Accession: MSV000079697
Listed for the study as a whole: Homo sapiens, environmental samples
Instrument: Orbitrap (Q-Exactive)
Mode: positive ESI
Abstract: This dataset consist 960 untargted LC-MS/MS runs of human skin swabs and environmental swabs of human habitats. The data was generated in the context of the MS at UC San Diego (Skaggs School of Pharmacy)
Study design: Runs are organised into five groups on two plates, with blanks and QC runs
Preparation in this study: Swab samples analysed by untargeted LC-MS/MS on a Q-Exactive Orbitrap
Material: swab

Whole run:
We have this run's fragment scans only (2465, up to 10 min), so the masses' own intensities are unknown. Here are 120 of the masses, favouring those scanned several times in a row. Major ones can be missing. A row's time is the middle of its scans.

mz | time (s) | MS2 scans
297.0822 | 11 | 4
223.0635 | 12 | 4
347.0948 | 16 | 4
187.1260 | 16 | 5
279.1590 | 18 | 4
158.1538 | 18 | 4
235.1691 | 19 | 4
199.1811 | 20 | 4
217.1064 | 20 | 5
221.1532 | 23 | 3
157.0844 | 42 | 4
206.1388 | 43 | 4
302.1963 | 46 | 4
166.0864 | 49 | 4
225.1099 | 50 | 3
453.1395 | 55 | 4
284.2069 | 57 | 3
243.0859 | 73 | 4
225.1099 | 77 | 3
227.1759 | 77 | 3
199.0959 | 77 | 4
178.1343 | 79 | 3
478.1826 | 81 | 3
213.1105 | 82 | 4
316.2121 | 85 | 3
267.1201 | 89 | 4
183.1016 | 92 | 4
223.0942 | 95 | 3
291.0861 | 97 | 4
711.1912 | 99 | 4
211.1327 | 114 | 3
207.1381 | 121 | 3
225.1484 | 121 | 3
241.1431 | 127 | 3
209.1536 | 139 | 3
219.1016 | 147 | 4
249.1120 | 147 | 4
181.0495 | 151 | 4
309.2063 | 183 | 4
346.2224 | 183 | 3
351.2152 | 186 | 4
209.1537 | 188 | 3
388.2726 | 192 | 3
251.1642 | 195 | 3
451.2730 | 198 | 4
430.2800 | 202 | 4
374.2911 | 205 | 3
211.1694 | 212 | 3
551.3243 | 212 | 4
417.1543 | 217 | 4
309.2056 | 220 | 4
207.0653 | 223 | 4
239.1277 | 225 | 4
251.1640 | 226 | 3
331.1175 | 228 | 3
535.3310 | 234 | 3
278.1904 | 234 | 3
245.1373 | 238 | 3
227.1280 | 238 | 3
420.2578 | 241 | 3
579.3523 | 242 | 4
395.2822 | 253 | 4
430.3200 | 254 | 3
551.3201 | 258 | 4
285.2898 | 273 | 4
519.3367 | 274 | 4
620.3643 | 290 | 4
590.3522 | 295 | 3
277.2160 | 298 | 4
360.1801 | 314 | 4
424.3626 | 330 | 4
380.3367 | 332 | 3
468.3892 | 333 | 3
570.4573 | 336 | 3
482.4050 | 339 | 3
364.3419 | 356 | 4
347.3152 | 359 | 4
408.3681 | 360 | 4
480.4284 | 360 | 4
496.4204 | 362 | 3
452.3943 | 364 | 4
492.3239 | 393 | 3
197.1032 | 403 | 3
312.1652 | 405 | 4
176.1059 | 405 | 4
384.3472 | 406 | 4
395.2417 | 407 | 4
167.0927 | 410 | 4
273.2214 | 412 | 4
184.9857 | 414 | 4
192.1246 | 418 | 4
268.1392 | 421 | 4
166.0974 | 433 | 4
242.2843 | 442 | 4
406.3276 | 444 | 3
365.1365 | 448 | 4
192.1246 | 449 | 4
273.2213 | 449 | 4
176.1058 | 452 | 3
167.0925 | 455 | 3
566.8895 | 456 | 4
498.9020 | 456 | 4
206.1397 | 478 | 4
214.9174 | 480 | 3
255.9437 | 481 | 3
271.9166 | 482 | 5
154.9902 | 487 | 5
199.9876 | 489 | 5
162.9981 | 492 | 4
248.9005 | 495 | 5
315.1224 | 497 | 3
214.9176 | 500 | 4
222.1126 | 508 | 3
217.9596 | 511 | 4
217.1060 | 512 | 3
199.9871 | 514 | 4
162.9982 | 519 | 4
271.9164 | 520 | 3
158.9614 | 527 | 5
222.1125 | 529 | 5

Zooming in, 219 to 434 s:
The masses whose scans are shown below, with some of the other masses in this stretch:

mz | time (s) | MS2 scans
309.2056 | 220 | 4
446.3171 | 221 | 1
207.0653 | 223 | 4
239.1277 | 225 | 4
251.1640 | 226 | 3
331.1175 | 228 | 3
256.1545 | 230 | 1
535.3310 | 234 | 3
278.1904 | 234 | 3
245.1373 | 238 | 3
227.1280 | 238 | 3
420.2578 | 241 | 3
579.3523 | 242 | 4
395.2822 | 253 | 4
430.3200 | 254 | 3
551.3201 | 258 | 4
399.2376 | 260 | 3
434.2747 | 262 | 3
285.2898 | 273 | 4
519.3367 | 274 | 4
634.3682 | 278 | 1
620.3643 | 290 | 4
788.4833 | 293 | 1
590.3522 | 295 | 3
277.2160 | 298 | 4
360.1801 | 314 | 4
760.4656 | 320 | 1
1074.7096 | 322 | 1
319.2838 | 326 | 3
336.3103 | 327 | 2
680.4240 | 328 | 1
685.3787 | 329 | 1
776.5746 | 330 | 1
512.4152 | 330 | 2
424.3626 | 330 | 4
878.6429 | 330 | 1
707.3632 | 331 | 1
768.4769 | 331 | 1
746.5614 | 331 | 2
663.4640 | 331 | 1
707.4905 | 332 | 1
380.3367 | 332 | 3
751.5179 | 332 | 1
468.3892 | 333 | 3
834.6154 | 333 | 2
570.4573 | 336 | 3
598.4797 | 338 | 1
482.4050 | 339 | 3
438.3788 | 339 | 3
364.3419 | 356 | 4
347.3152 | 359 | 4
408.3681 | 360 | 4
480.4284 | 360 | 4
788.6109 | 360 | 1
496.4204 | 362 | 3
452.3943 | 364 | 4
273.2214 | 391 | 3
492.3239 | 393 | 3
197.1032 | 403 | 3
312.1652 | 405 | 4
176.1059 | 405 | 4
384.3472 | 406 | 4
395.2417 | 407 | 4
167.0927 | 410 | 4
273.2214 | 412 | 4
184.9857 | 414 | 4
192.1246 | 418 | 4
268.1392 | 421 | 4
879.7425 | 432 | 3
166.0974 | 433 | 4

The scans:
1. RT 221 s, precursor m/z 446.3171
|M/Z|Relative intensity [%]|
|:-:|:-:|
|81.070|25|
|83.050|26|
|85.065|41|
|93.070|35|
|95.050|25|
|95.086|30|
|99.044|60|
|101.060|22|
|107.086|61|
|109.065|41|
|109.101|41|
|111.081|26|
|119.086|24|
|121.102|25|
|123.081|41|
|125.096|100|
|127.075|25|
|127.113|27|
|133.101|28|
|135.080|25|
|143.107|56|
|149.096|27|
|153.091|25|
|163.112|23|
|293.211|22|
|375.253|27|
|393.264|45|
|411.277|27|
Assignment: Small ions: 163.112 C11H15O+, 149.096 C10H13O+, 143.107 C8H15O2+, 133.101 C10H13+, 127.075 C7H11O2+, 121.102 C9H13+, 119.086 C9H11+, 111.081 C7H11O+, 109.101 C8H13+, 109.065 C7H9O+, 107.086 C8H11+, 101.060 C5H9O2+, 99.044 C5H7O2+, 95.086 C7H11+, 95.050 C6H7O+, 93.070 C7H9+, 85.065 C5H9O+, 83.050 C5H7O+, 81.070 C6H9+.

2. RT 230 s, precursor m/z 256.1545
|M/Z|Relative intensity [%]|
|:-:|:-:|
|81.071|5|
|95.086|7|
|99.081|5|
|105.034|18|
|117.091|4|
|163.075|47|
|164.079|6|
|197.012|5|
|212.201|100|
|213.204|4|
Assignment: C13H22NO4+; most likely C13H18O4 as [M+NH4]+. No structure assigned. Much of the strong signal is not assigned to this ion.

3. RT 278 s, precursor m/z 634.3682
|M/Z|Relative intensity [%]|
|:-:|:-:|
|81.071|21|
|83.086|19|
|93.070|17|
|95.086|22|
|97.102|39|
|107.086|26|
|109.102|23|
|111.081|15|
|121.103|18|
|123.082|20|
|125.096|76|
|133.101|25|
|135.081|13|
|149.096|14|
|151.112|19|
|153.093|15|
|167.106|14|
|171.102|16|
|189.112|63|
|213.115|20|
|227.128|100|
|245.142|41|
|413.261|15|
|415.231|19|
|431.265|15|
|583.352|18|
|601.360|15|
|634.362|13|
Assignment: Small ions: 171.102 C9H15O3+, 151.112 C10H15O+, 149.096 C10H13O+, 133.101 C10H13+, 111.081 C7H11O+, 109.102 C8H13+, 107.086 C8H11+, 97.102 C7H13+, 95.086 C7H11+, 93.070 C7H9+, 83.086 C6H11+, 81.071 C6H9+.

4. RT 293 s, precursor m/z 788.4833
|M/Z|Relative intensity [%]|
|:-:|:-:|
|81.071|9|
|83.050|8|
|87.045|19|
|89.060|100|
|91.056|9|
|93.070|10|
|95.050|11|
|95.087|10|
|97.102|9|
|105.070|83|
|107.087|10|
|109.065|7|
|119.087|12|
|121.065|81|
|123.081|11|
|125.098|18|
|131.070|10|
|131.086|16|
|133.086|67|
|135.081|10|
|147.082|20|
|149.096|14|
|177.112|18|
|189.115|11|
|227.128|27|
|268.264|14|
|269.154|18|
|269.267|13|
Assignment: C40H70NO14+; most likely C40H66O14 as [M+NH4]+. No structure assigned.
Peak formulas, by exact mass:
- 269.154: C18H21O2+
- 268.264: C17H34NO+
- 227.128: C12H19O4+
- 189.115: C12H15NO+•
- 177.112: C8H17O4+
- 149.096: C10H13O+
- 133.086: C6H13O3+
- 131.086: C10H11+
- 131.070: C6H11O3+
- 121.065: C8H9O+
- 109.065: C7H9O+
- 105.070: C8H9+
- 97.102: C7H13+
- 95.050: C6H7O+
- 93.070: C7H9+
- 89.060: C4H9O2+
- 87.045: C4H7O2+
- 83.050: C5H7O+

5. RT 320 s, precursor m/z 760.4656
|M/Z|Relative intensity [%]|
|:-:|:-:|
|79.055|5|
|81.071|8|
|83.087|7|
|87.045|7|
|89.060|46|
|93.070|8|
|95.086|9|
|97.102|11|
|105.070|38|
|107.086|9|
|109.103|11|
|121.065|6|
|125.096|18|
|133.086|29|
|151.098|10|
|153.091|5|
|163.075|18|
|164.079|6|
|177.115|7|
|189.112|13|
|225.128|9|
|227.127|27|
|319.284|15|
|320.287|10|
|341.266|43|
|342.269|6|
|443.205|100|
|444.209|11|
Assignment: Small ions: 133.086 C6H13O3+, 121.065 C8H9O+, 107.086 C8H11+, 105.070 C8H9+, 97.102 C7H13+, 95.086 C7H11+, 93.070 C7H9+, 89.060 C4H9O2+, 81.071 C6H9+, 79.055 C6H7+. Possible markers: 133.086 (polyethylene glycol unit), 89.060 (polyethylene glycol unit).

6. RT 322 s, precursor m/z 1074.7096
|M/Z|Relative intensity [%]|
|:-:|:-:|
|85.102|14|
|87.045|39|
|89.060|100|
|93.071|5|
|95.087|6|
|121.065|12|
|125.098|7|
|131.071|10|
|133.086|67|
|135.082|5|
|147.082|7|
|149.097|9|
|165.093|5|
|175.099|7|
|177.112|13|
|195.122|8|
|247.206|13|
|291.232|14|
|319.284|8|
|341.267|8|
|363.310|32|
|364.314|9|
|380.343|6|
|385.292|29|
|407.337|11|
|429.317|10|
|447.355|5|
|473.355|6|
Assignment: Small ions: 149.097 C10H13O+, 133.086 C6H13O3+, 131.071 C6H11O3+, 121.065 C8H9O+, 89.060 C4H9O2+, 87.045 C4H7O2+, 85.102 C6H13+. Possible markers: 133.086 (polyethylene glycol unit), 89.060 (polyethylene glycol unit).

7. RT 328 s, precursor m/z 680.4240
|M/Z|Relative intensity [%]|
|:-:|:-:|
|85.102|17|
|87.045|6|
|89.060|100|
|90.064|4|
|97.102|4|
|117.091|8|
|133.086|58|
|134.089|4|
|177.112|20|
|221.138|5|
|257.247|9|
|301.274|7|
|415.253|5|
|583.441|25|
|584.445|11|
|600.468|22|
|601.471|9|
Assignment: Tentatively CCCCCCCCCCCCOCCOCCOCCOCCOCCOCCOCCOCCOCCOS(=O)(=O)O or a related isomer (C30H62O13S, [M+NH4]+).
Peak formulas, by exact mass:
- 583.441: C30H63O10+
- 415.253: C18H39O10+
- 301.274: C18H37O3+
- 257.247: C16H33O2+
- 221.138: C10H21O5+
- 177.112: C8H17O4+
- 133.086: C6H13O3+
- 117.091: C6H13O2+
- 97.102: C7H13+
- 89.060: C4H9O2+
- 87.045: C4H7O2+
- 85.102: C6H13+

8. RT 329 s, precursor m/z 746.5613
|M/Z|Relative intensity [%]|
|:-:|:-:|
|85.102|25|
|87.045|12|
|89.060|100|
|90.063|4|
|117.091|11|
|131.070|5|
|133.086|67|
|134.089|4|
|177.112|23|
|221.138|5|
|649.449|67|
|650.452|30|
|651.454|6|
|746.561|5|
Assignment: C37H80NO13+; most likely C37H76O13 as [M+NH4]+. No structure assigned.
Possible structures for C37H76O13 [M+NH4]+ (probability):
- 0.37 CCCCCCCCCCCCCOCCOCCOCCOCCOCCOCCOCCOCCOCCOCCOCCOCCO
- 0.04 CC(C)CCCCCCCCCCOCCOCCOCCOCCOCCOCCOCCOCCOCCOCCOCCOCCO
- 0.59 something else
Peak formulas, by exact mass:
- 746.561: C37H80NO13+ precursor
- 221.138: C10H21O5+
- 177.112: C8H17O4+
- 133.086: C6H13O3+
- 131.070: C6H11O3+
- 117.091: C6H13O2+
- 89.060: C4H9O2+
- 87.045: C4H7O2+
- 85.102: C6H13+

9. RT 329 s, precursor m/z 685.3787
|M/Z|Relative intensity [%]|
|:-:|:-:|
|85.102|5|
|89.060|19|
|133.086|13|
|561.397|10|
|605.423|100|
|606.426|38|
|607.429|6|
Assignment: Elutes with scan 7, and together they fit one molecule, C30H62O13S, as [M+NH4]+ there and [M+Na]+ here. That would make the ion C30H62NaO13S+.
Possible structures for C30H62O13S [M+Na]+ (probability):
- 0.48 CCCCCCCCCCCCOCCOCCOCCOCCOCCOCCOCCOCCOCCOS(=O)(=O)O
- 0.52 something else
Peak formulas, by exact mass:
- 605.423: C30H62NaO10+
- 561.397: C28H58NaO9+
- 133.086: C6H13O3+
- 89.060: C4H9O2+
- 85.102: C6H13+

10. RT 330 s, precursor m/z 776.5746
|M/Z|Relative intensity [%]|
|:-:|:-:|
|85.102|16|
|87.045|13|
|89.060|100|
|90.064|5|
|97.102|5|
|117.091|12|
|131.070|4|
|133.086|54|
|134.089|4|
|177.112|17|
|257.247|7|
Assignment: C38H82NO14+; most likely C38H78O14 as [M+NH4]+. No structure assigned.
Peak formulas, by exact mass:
- 257.247: C16H33O2+
- 177.112: C8H17O4+
- 133.086: C6H13O3+
- 131.070: C6H11O3+
- 117.091: C6H13O2+
- 97.102: C7H13+
- 89.060: C4H9O2+
- 87.045: C4H7O2+
- 85.102: C6H13+

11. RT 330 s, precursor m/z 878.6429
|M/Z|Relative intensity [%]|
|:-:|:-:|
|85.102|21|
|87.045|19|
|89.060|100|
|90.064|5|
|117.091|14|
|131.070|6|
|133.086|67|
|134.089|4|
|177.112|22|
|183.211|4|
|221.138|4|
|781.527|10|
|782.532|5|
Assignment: C43H92NO16+; most likely C43H88O16 as [M+NH4]+. No structure assigned.
Possible structures for C43H88O16 [M+NH4]+ (probability):
- 0.36 CCCCCCCCCCCCCOCCOCCOCCOCCOCCOCCOCCOCCOCCOCCOCCOCCOCCOCCOCCO
- 0.07 CC(C)CCCCCCCCCCOCCOCCOCCOCCOCCOCCOCCOCCOCCOCCOCCOCCOCCOCCOCCO
- 0.57 something else
Peak formulas, by exact mass:
- 221.138: C10H21O5+
- 183.211: C13H27+
- 177.112: C8H17O4+
- 133.086: C6H13O3+
- 131.070: C6H11O3+
- 117.091: C6H13O2+
- 89.060: C4H9O2+
- 87.045: C4H7O2+
- 85.102: C6H13+

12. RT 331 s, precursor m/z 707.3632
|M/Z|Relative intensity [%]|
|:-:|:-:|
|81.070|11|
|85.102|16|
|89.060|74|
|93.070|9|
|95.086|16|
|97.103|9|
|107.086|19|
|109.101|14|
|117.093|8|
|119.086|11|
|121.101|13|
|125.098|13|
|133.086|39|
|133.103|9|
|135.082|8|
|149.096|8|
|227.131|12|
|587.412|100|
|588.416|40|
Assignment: Elutes with scan 7, and together they fit one molecule, C30H62O13S, as [M+NH4]+ there and [M+2Na-H]+ here. Without that clue: Small ions: 149.096 C10H13O+, 133.086 C6H13O3+, 121.101 C9H13+, 119.086 C9H11+, 109.101 C8H13+, 107.086 C8H11+, 95.086 C7H11+, 93.070 C7H9+, 89.060 C4H9O2+, 85.102 C6H13+, 81.070 C6H9+. Possible markers: 133.086 (polyethylene glycol unit), 89.060 (polyethylene glycol unit).

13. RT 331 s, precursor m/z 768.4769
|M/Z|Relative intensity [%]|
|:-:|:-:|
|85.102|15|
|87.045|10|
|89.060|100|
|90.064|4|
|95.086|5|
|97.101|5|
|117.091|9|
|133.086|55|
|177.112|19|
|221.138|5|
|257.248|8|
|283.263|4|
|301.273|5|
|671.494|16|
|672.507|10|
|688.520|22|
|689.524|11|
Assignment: C34H74NO15S+; most likely C34H70O15S as [M+NH4]+. No structure assigned.
Possible structures for C34H70O15S [M+NH4]+ (probability):
- 0.47 CCCCCCCCCCCCOCCOCCOCCOCCOCCOCCOCCOCCOCCOCCOCCOS(=O)(=O)O
- 0.53 something else
Peak formulas, by exact mass:
- 671.494: C34H71O12+
- 301.273: C18H37O3+
- 283.263: C18H35O2+
- 257.248: C16H33O2+
- 221.138: C10H21O5+
- 177.112: C8H17O4+
- 133.086: C6H13O3+
- 117.091: C6H13O2+
- 97.101: C7H13+
- 95.086: C7H11+
- 89.060: C4H9O2+
- 87.045: C4H7O2+
- 85.102: C6H13+

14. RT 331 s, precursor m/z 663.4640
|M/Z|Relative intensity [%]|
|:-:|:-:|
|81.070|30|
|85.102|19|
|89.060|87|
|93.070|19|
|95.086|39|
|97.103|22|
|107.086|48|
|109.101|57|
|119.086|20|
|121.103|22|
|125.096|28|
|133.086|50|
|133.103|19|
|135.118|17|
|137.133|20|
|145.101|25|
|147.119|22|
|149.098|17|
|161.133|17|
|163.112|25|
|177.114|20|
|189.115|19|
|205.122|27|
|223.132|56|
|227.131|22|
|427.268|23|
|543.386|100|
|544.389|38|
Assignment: Tentatively C13-Alcohol-10-ethoxylate, CCCCCCCCCCCCCOCCOCCOCCOCCOCCOCCOCCOCCOCCOCCO or a related isomer (C33H68O11, [M+Na]+). Another ion of the same compound would help confirm this.
Peak formulas, by exact mass:
- 543.386: C28H56NaO8+
- 223.132: C13H19O3+
- 205.122: C13H17O2+
- 163.112: C11H15O+
- 161.133: C12H17+
- 145.101: C11H13+
- 137.133: C10H17+
- 133.086: C6H13O3+
- 119.086: C9H11+
- 109.101: C8H13+
- 107.086: C8H11+
- 95.086: C7H11+
- 93.070: C7H9+
- 89.060: C4H9O2+
- 85.102: C6H13+
- 81.070: C6H9+

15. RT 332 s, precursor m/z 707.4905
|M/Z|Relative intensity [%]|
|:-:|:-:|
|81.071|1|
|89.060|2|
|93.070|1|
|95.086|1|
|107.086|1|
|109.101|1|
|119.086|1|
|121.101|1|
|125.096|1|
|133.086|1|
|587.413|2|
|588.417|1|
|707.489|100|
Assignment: Tentative composition C35H72NaO12+. Another ion of the same compound would help confirm this.
Peak formulas, by exact mass:
- 707.489: C35H72NaO12+ precursor
- 587.413: C30H60NaO9+
- 133.086: C6H13O3+
- 121.101: C9H13+
- 119.086: C9H11+
- 109.101: C8H13+
- 107.086: C8H11+
- 95.086: C7H11+
- 93.070: C7H9+
- 89.060: C4H9O2+
- 81.071: C6H9+

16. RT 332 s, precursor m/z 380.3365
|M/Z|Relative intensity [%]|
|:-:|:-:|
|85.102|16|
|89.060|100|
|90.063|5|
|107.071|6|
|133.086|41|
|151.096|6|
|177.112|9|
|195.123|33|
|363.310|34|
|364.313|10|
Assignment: [M+NH4]+ of C20H42O5; probably 3,6,9,12-Tetraoxatetracosan-1-ol, CCCCCCCCCCCCOCCOCCOCCOCCO or a near isomer.
Peak formulas, by exact mass:
- 363.310: C20H43O5+
- 195.123: C8H19O5+
- 151.096: C6H15O4+
- 107.071: C4H11O3+
- 85.102: C6H13+

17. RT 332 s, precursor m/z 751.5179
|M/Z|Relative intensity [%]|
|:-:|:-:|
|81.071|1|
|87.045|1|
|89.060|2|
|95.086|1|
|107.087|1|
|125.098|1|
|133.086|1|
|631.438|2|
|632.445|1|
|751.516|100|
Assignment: Appears at about the same time as scan 8, and together they fit one molecule, C37H76O13, as [M+NH4]+ there and [M+Na]+ here. That would make the ion C37H76NaO13+.
Peak formulas, by exact mass:
- 751.516: C37H76NaO13+ precursor
- 631.438: C32H64NaO10+
- 133.086: C6H13O3+
- 95.086: C7H11+
- 89.060: C4H9O2+

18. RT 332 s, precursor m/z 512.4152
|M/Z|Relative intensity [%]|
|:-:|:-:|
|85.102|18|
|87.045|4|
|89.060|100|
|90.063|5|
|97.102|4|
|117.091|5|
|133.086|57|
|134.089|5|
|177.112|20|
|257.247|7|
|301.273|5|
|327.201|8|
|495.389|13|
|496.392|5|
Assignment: [M+NH4]+ of C26H54O8; probably Dodecylheptaglycol, CCCCCCCCCCCCOCCOCCOCCOCCOCCOCCOCCO or a near isomer. Class: Organooxygen compounds.
Peak formulas, by exact mass:
- 495.389: C26H55O8+
- 327.201: C14H31O8+
- 257.247: C16H33O2+
- 177.112: C8H17O4+
- 133.086: C6H13O3+
- 117.091: C6H13O2+
- 97.102: C7H13+
- 89.060: C4H9O2+
- 87.045: C4H7O2+
- 85.102: C6H13+

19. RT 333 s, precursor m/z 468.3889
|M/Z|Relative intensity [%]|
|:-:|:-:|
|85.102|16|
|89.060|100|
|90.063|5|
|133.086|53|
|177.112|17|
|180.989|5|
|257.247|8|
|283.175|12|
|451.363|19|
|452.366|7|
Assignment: C24H54NO7+; most likely C24H50O7 as [M+NH4]+. No structure assigned.
Possible structures for C24H50O7 [M+NH4]+ (probability):
- 0.38 Hexaethylene glycol monododecyl ether, CCCCCCCCCCCCOCCOCCOCCOCCOCCOCCO
- 0.05 CCCCCCCCCCC(C)OCCOCCOCCOCCOCCOCCO (in silico)
- 0.57 something else
Peak formulas, by exact mass:
- 451.363: C24H51O7+
- 283.175: C12H27O7+
- 257.247: C16H33O2+
- 85.102: C6H13+

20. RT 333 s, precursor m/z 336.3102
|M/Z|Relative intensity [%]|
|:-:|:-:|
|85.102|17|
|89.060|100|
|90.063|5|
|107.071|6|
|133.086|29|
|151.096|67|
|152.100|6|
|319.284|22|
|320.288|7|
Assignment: [M+NH4]+ of C18H38O4; probably Triethylene Glycol Monododecyl Ether, CCCCCCCCCCCCOCCOCCOCCO or a near isomer.
Peak formulas, by exact mass:
- 319.284: C18H39O4+
- 151.096: C6H15O4+
- 107.071: C4H11O3+
- 85.102: C6H13+

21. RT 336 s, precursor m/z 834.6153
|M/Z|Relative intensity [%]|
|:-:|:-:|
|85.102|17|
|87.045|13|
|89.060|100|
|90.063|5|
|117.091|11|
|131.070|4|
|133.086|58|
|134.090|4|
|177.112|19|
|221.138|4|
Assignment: Tentatively CCCCCCCCCCCCCOCCOCCOCCOCCOCCOCCOCCOCCOCCOCCOCCOCCOCCOCCO or a related isomer (C41H84O15, [M+NH4]+).
Possible structures for C41H84O15 [M+NH4]+ (probability):
- 0.37 CCCCCCCCCCCCCOCCOCCOCCOCCOCCOCCOCCOCCOCCOCCOCCOCCOCCOCCO
- 0.05 CC(C)CCCCCCCCCCOCCOCCOCCOCCOCCOCCOCCOCCOCCOCCOCCOCCOCCOCCO
- 0.58 something else
Peak formulas, by exact mass:
- 221.138: C10H21O5+
- 177.112: C8H17O4+
- 133.086: C6H13O3+
- 131.070: C6H11O3+
- 117.091: C6H13O2+
- 89.060: C4H9O2+
- 87.045: C4H7O2+
- 85.102: C6H13+

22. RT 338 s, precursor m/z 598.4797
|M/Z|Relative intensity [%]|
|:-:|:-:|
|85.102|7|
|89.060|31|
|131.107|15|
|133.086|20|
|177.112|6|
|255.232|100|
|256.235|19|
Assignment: Small ions: 133.086 C6H13O3+, 131.107 C7H15O2+, 89.060 C4H9O2+, 85.102 C6H13+. Possible markers: 133.086 (polyethylene glycol unit), 89.060 (polyethylene glycol unit).

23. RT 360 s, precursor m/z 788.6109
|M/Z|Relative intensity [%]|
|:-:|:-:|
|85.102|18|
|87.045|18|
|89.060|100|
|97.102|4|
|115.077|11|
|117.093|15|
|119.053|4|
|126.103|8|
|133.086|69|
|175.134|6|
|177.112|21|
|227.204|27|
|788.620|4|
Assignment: Tentatively CCCCCCCCCCCCCCCCOCCOCCOCCOCCOCCOCCOCCOCCOCCOCCOCCOCCO or a related isomer (C40H82O13, [M+NH4]+). Class: Organooxygen compounds.
Possible structures for C40H82O13 [M+NH4]+ (probability):
- 0.38 CCCCCCCCCCCCCCCCOCCOCCOCCOCCOCCOCCOCCOCCOCCOCCOCCOCCO
- 0.05 CCCCCCCCC(CCCCCC)COCCOCCOCCOCCOCCOCCOCCOCCOCCOCCOCCOCCO
- 0.04 CCCCCCCCCCCCC(CC)COCCOCCOCCOCCOCCOCCOCCOCCOCCOCCOCCOCCO
- 0.53 something else
Peak formulas, by exact mass:
- 788.620: C40H86NO13+ precursor
- 177.112: C8H17O4+
- 133.086: C6H13O3+
- 97.102: C7H13+
- 89.060: C4H9O2+
- 87.045: C4H7O2+
- 85.102: C6H13+

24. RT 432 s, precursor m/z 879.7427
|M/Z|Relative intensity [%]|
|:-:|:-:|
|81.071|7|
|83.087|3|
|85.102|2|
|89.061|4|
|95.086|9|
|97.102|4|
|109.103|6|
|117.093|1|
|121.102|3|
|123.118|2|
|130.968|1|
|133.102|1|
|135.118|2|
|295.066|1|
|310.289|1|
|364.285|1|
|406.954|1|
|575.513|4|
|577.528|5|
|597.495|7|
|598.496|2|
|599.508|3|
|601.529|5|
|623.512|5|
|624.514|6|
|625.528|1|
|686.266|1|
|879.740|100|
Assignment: Ion formula C55H100NaO6+; adduct and structure open. A better scan would help confirm this.

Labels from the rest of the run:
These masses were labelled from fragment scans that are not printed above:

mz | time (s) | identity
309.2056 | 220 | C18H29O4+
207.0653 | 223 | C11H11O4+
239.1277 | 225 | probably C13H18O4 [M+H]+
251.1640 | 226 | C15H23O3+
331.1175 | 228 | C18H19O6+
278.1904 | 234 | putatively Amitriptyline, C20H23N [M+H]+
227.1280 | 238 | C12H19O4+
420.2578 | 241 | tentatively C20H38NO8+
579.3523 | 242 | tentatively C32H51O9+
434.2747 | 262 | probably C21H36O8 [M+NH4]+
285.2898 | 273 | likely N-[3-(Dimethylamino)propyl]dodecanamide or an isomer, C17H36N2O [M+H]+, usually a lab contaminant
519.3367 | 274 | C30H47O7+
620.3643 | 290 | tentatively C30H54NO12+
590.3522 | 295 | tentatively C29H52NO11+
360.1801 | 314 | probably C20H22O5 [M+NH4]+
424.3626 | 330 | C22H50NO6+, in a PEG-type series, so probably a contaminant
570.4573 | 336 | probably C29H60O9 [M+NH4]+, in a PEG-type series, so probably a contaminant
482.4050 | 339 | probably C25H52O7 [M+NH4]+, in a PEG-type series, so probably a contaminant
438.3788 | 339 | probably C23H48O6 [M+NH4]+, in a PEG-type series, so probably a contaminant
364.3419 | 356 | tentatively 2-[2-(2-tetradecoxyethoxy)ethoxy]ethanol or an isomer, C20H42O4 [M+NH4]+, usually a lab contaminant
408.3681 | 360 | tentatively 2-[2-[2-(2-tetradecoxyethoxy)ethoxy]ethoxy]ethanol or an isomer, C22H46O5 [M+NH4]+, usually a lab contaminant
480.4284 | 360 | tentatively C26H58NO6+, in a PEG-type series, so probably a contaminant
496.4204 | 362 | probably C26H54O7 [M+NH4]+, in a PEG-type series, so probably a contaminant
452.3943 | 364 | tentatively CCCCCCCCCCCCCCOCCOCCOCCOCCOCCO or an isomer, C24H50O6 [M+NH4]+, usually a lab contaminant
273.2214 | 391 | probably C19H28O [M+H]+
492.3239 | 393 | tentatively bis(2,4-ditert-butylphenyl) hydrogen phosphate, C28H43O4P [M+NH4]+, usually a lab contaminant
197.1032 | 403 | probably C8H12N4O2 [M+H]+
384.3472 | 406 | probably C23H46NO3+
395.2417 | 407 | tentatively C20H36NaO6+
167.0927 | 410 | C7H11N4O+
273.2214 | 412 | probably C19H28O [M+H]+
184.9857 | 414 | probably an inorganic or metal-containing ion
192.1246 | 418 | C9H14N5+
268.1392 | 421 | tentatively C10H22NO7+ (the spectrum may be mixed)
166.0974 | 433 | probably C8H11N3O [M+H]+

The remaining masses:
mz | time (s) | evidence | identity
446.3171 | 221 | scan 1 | unknown
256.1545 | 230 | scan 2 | probably C13H18O4 [M+NH4]+ (the spectrum may be mixed)
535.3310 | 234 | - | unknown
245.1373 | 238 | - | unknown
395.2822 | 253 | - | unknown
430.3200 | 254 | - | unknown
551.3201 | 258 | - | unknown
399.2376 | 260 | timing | probably [M+H-H2O]+ of the molecule that gives 434.2747 (C21H36O8)
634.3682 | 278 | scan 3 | unknown
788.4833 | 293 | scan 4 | probably C40H66O14 [M+NH4]+
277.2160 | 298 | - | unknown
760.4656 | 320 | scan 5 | unknown
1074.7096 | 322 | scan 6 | unknown
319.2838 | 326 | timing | probably [M+H]+ of the molecule that gives 336.3103 (likely Triethylene Glycol Monododecyl Ether or an isomer), usually a lab contaminant
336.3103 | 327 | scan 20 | likely Triethylene Glycol Monododecyl Ether or an isomer, C18H38O4 [M+NH4]+, usually a lab contaminant
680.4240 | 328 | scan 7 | tentatively CCCCCCCCCCCCOCCOCCOCCOCCOCCOCCOCCOCCOCCOS(=O)(=O)O or an isomer, C30H62O13S [M+NH4]+, usually a lab contaminant
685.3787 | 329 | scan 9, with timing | probably [M+Na]+ of the molecule that gives 680.4240 (C30H62O13S), usually a lab contaminant
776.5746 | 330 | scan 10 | probably C38H78O14 [M+NH4]+
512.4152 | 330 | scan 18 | likely Dodecylheptaglycol or an isomer, C26H54O8 [M+NH4]+, usually a lab contaminant
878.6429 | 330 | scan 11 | probably C43H88O16 [M+NH4]+
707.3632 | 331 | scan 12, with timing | probably [M+2Na-H]+ of the molecule that gives 680.4240 (C30H62O13S), usually a lab contaminant
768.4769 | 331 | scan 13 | probably C34H70O15S [M+NH4]+, in a PEG-type series, so probably a contaminant
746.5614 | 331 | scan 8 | probably C37H76O13 [M+NH4]+
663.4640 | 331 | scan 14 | tentatively C13-Alcohol-10-ethoxylate or an isomer, C33H68O11 [M+Na]+, usually a lab contaminant
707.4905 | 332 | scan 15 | tentatively C35H72NaO12+
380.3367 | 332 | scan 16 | likely 3,6,9,12-Tetraoxatetracosan-1-ol or an isomer, C20H42O5 [M+NH4]+, usually a lab contaminant
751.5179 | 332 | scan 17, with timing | probably [M+Na]+ of the molecule that gives 746.5614 (C37H76O13)
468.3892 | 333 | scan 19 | probably C24H50O7 [M+NH4]+, in a PEG-type series, so probably a contaminant
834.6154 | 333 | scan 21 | tentatively CCCCCCCCCCCCCOCCOCCOCCOCCOCCOCCOCCOCCOCCOCCOCCOCCOCCOCCO or an isomer, C41H84O15 [M+NH4]+, usually a lab contaminant
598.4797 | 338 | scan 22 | unknown
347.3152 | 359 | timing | probably [M+H]+ of the molecule that gives 364.3419 (tentatively 2-[2-(2-tetradecoxyethoxy)ethoxy]ethanol or an isomer), usually a lab contaminant
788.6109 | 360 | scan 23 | tentatively CCCCCCCCCCCCCCCCOCCOCCOCCOCCOCCOCCOCCOCCOCCOCCOCCOCCO or an isomer, C40H82O13 [M+NH4]+, usually a lab contaminant
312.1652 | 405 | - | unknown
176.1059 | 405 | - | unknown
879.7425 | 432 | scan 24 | probably C55H100NaO6+

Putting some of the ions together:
- At 262 s, 2 masses probably come from one molecule, C21H36O8: 434.2747 [M+NH4]+ and 399.2376 [M+H-H2O]+.
- At 327 s, 2 masses probably come from one molecule, likely Triethylene Glycol Monododecyl Ether or an isomer (C18H38O4), usually a lab contaminant: 336.3103 [M+NH4]+ and 319.2838 [M+H]+.
- At 328 s, 3 masses probably come from one molecule, tentatively CCCCCCCCCCCCOCCOCCOCCOCCOCCOCCOCCOCCOCCOS(=O)(=O)O or an isomer (C30H62O13S), usually a lab contaminant: 680.4240 [M+NH4]+, 685.3787 [M+Na]+ and 707.3632 [M+2Na-H]+.
- At 331 s, 2 masses probably come from one molecule, C37H76O13: 746.5614 [M+NH4]+ and 751.5179 [M+Na]+.
- At 356 s, 2 masses probably come from one molecule, tentatively 2-[2-(2-tetradecoxyethoxy)ethoxy]ethanol or an isomer (C20H42O4), usually a lab contaminant: 364.3419 [M+NH4]+ and 347.3152 [M+H]+.